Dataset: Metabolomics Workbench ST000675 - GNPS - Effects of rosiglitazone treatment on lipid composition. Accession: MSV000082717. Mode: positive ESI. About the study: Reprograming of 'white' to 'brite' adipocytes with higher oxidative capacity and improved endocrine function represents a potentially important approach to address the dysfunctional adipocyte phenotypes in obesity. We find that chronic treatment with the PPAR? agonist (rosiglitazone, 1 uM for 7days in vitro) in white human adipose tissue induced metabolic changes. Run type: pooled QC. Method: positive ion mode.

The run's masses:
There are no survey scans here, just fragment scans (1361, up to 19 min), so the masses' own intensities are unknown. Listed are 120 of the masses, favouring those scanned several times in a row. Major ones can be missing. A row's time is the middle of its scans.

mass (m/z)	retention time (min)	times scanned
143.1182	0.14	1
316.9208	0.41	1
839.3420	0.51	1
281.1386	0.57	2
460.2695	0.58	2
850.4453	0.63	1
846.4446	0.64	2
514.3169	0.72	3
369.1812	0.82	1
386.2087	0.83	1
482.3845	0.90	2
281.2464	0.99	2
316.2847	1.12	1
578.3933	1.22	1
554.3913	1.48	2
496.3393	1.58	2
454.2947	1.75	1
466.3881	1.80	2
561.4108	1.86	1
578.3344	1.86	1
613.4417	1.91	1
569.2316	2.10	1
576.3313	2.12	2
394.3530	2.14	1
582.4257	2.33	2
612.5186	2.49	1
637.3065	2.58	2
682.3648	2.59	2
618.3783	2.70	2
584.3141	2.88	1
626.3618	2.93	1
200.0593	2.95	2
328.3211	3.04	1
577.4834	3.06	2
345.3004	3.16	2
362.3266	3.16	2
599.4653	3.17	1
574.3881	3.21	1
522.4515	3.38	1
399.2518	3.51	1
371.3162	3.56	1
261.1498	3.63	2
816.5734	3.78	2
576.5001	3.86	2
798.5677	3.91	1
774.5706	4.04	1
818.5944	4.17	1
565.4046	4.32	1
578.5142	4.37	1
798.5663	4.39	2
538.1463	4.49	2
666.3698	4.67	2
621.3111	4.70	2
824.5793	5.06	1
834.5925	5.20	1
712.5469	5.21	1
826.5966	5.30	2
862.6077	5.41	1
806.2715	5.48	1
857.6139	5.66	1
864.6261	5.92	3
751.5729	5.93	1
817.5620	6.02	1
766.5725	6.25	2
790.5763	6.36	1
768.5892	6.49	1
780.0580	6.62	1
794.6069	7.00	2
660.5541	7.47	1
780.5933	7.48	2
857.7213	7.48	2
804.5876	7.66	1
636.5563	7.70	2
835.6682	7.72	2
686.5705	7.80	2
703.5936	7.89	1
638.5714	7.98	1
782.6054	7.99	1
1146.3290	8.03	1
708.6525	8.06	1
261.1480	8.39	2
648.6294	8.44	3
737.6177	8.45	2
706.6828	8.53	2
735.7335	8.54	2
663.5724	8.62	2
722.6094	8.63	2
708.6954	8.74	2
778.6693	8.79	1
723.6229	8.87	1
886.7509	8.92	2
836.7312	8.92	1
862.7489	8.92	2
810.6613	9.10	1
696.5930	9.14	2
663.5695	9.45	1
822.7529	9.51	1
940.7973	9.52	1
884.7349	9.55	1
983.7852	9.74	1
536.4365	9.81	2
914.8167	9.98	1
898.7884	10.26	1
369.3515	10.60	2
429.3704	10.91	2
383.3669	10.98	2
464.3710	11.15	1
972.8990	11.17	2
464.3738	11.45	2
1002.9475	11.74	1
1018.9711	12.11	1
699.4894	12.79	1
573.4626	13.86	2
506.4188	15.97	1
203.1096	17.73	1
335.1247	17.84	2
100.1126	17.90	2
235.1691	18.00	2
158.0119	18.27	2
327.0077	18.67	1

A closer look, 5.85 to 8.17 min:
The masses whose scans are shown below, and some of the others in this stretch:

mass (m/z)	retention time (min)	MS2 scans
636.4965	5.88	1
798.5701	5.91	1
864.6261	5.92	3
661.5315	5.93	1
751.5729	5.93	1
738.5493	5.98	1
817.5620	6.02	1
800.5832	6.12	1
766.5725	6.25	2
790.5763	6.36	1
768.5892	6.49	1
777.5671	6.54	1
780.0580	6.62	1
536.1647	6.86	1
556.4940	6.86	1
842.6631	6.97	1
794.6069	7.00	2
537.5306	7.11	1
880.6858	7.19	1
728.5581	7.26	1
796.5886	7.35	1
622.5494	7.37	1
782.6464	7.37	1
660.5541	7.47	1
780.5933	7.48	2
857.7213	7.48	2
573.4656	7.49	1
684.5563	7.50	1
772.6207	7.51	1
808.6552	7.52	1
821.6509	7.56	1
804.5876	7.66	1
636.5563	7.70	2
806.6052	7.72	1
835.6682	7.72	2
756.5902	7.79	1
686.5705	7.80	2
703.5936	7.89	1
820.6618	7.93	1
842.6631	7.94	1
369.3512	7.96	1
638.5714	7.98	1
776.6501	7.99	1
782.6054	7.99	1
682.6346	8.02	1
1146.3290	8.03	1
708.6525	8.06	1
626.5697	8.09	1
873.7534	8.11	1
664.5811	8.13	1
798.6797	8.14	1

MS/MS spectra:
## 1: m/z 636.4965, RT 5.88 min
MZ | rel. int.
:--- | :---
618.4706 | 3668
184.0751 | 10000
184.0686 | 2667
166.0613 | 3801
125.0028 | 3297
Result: Ion C34H71NO7P+, likely [M+H]+ of C34H70NO7P; structure open.

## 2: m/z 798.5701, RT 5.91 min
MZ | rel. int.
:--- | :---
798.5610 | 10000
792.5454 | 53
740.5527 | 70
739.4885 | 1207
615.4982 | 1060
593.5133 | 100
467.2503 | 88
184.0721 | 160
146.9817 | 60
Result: Probably PC 34:1;O, C42H82NO9P, as [M+Na]+.
Assigned peaks: 146.9817 = C2H5NaO4P+; 739.4885 = C39H73NaO9P+ (loss of C3H9N); 798.5610 = C42H82NNaO9P+ precursor

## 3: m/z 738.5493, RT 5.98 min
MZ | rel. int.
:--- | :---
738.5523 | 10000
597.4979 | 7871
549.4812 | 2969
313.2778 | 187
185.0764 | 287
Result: Probably HexCer 34:1;O3, C40H77NO9, as [M+Na]+. This ion alone may not settle the call.

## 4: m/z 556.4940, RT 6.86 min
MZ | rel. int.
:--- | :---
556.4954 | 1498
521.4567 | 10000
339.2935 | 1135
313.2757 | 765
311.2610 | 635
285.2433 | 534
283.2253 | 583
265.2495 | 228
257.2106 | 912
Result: Ion C33H66NO5+, likely [M+NH4]+ of C33H62O5; structure open. Class: Glycerolipids.
Assigned peaks: 257.2106 = C15H29O3+; 285.2433 = C17H33O3+; 311.2610 = C19H35O3+; 313.2757 = C19H37O3+; 521.4567 = C33H61O4+ (loss of H2O + NH3); 556.4954 = C33H66NO5+ precursor

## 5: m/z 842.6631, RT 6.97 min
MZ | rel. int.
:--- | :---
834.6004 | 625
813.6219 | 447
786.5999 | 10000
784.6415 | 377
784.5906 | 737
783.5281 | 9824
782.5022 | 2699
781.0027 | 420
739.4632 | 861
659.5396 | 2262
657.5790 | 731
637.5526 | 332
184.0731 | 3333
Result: Ion C48H93NO8P+, likely [M+H]+ of C48H92NO8P; structure open. Class: Glycerophospholipids.
Assigned peaks: 184.0731 = C5H15NO4P+; 657.5790 = C43H77O4+; 659.5396 = C38H76O6P+ (loss of C10H17NO2); 784.5906 = C44H83NO8P+ (loss of C4H10); 786.5999 = C44H85NO8P+ (loss of C4H8)

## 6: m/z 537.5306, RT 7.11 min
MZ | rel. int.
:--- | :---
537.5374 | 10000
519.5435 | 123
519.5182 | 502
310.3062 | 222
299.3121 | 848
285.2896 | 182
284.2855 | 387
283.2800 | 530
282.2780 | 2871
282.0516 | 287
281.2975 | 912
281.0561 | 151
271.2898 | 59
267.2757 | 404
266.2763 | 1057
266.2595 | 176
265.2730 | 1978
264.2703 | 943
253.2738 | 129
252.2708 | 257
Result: Ion formula probably C34H69N2O2+.

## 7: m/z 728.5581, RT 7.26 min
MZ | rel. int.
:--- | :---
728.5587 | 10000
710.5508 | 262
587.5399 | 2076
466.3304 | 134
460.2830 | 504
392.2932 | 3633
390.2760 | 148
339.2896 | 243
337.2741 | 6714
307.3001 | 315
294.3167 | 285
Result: Tentatively the lipid PE O-36:3 (C41H78NO7P, [M+H]+).
Assigned peaks: 294.3167 = C20H40N+; 307.3001 = C21H39O+; 337.2741 = C21H37O3+; 460.2830 = C23H43NO6P+; 587.5399 = C39H71O3+ (loss of C2H8NO4P); 728.5587 = C41H79NO7P+ precursor

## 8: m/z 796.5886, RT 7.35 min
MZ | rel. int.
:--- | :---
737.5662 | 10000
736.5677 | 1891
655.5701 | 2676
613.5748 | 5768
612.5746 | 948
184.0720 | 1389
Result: Ion formula probably C45H83NO8P+.

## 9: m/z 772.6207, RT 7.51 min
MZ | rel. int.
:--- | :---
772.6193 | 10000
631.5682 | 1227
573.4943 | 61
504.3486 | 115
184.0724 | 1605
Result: Ion formula probably C44H87NO7P+. Class: Glycerophospholipids.
Assigned peaks: 504.3486 = C26H51NO6P+; 631.5682 = C41H75O4+; 772.6193 = C44H87NO7P+ precursor

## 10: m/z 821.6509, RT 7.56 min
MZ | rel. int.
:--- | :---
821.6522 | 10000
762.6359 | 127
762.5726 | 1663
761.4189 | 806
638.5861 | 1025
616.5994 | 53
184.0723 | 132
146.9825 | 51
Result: The ion is C46H91N2NaO6P+.

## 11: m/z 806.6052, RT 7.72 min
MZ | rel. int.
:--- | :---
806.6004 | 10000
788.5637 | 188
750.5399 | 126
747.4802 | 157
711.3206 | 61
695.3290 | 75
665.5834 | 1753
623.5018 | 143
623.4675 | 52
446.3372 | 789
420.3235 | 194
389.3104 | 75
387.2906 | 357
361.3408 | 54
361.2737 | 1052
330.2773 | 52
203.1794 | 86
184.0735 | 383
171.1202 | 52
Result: Mass differences fit C2H8NO4P to 665.5834. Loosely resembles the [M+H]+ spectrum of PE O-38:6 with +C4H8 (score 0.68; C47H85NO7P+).

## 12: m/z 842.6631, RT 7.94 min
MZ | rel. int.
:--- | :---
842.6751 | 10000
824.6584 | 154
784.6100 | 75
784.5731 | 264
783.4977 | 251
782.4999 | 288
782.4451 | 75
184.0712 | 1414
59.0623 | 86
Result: Ion formula probably C48H93NO8P+.

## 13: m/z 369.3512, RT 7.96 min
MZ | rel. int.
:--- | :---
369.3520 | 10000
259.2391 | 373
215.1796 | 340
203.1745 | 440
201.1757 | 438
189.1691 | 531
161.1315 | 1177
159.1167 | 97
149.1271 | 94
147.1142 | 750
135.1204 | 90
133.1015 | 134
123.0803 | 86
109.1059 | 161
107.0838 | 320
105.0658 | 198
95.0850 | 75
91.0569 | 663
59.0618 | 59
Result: The ion is C27H45+.

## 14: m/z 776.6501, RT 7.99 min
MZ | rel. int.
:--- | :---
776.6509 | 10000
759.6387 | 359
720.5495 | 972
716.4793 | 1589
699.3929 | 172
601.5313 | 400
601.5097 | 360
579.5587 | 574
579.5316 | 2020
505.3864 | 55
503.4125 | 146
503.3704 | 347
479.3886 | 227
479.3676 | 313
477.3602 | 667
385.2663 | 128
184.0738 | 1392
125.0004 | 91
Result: [M+H]+ of PC O-36:0, C44H90NO7P (rule-based lipid annotation).
Assigned peaks: 125.0004 = C2H6O4P+; 184.0738 = C5H15NO4P+; 479.3886 = C26H56O5P+; 601.5313 = C36H74O4P+ (loss of C8H17NO3); 776.6509 = C44H91NO7P+ precursor

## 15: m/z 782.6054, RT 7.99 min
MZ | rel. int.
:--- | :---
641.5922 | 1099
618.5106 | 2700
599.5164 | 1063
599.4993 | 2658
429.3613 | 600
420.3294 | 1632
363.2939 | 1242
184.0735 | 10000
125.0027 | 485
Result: Ion formula probably C45H85NO7P+. Class: Glycerophospholipids.
Assigned peaks: 184.0735 = C5H15NO4P+; 363.2939 = C26H37N+•; 420.3294 = C29H42NO+; 641.5922 = C43H77O3+ (loss of C2H8NO4P)

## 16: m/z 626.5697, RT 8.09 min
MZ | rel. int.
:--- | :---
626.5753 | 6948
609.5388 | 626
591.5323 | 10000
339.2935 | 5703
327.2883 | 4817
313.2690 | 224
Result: The ion is C38H76NO5+. Class: Glycerolipids.
Assigned peaks: 327.2883 = C20H39O3+; 339.2935 = C24H37N+•; 591.5323 = C38H71O4+ (loss of H2O + NH3); 626.5753 = C38H76NO5+ precursor

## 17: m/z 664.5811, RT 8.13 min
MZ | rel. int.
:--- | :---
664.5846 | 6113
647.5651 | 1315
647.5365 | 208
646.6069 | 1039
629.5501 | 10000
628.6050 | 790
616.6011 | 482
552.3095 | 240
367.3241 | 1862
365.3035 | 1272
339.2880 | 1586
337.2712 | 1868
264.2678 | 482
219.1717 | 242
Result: Ion C41H78NO5+, likely [M+NH4]+ of C41H74O5; structure open.
Assigned peaks: 264.2678 = C18H34N+; 339.2880 = C21H39O3+; 365.3035 = C23H41O3+; 367.3241 = C23H43O3+; 629.5501 = C41H73O4+ (loss of H2O + NH3); 647.5651 = C41H75O5+ (loss of NH3); 664.5846 = C41H78NO5+ precursor

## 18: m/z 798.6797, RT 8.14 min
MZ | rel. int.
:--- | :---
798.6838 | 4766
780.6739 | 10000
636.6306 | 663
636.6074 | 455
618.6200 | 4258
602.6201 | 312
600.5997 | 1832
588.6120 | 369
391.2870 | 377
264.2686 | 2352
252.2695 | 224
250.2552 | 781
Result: Ion C47H92NO8+, likely [M+H]+ of C47H91NO8; structure open.
Assigned peaks: 250.2552 = C17H32N+; 264.2686 = C18H34N+; 618.6200 = C41H80NO2+ (loss of C6H12O6); 636.6074 = C44H78NO+; 636.6306 = C41H82NO3+ (loss of C6H10O5); 780.6739 = C47H90NO7+ (loss of H2O); 798.6838 = C47H92NO8+ precursor

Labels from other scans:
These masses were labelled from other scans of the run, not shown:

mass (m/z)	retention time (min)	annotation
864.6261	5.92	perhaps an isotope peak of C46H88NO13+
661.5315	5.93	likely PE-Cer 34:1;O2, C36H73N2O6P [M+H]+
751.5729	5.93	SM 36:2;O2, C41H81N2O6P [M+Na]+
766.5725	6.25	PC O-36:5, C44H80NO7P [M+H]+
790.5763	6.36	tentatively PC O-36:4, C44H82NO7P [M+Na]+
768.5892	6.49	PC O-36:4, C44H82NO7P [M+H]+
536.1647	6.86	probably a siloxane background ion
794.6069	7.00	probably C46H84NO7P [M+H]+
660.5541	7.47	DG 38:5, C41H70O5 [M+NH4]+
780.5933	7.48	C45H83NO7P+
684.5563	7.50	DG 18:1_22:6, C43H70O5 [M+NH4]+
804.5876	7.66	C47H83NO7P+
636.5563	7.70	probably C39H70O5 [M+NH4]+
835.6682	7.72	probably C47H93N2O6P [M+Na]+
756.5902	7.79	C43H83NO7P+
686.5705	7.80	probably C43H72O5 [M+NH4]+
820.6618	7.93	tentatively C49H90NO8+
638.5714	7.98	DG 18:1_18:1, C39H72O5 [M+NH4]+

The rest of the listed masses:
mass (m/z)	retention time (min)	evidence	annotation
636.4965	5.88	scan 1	probably C34H70NO7P [M+H]+
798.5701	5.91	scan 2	likely PC 34:1;O, C42H82NO9P [M+Na]+
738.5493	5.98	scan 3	likely HexCer 34:1;O3, C40H77NO9 [M+Na]+
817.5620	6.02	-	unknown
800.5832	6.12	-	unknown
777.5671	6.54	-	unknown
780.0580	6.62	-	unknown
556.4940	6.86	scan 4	probably C33H62O5 [M+NH4]+
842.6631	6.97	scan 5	probably C48H92NO8P [M+H]+
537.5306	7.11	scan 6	tentatively C34H69N2O2+
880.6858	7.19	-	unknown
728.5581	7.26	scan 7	tentatively PE O-36:3, C41H78NO7P [M+H]+
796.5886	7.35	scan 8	tentatively C45H83NO8P+
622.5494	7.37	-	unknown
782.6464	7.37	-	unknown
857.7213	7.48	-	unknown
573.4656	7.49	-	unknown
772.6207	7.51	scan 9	tentatively C44H87NO7P+
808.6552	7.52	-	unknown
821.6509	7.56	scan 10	probably C46H91N2NaO6P+
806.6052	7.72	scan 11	unknown
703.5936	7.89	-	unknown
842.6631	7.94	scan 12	tentatively C48H93NO8P+
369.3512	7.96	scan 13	probably C27H45+
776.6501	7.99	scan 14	PC O-36:0, C44H90NO7P [M+H]+
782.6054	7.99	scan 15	tentatively C45H85NO7P+
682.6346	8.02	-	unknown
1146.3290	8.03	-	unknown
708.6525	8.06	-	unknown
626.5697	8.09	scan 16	C38H76NO5+
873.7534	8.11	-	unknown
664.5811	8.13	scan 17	probably C41H74O5 [M+NH4]+
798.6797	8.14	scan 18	probably C47H91NO8 [M+H]+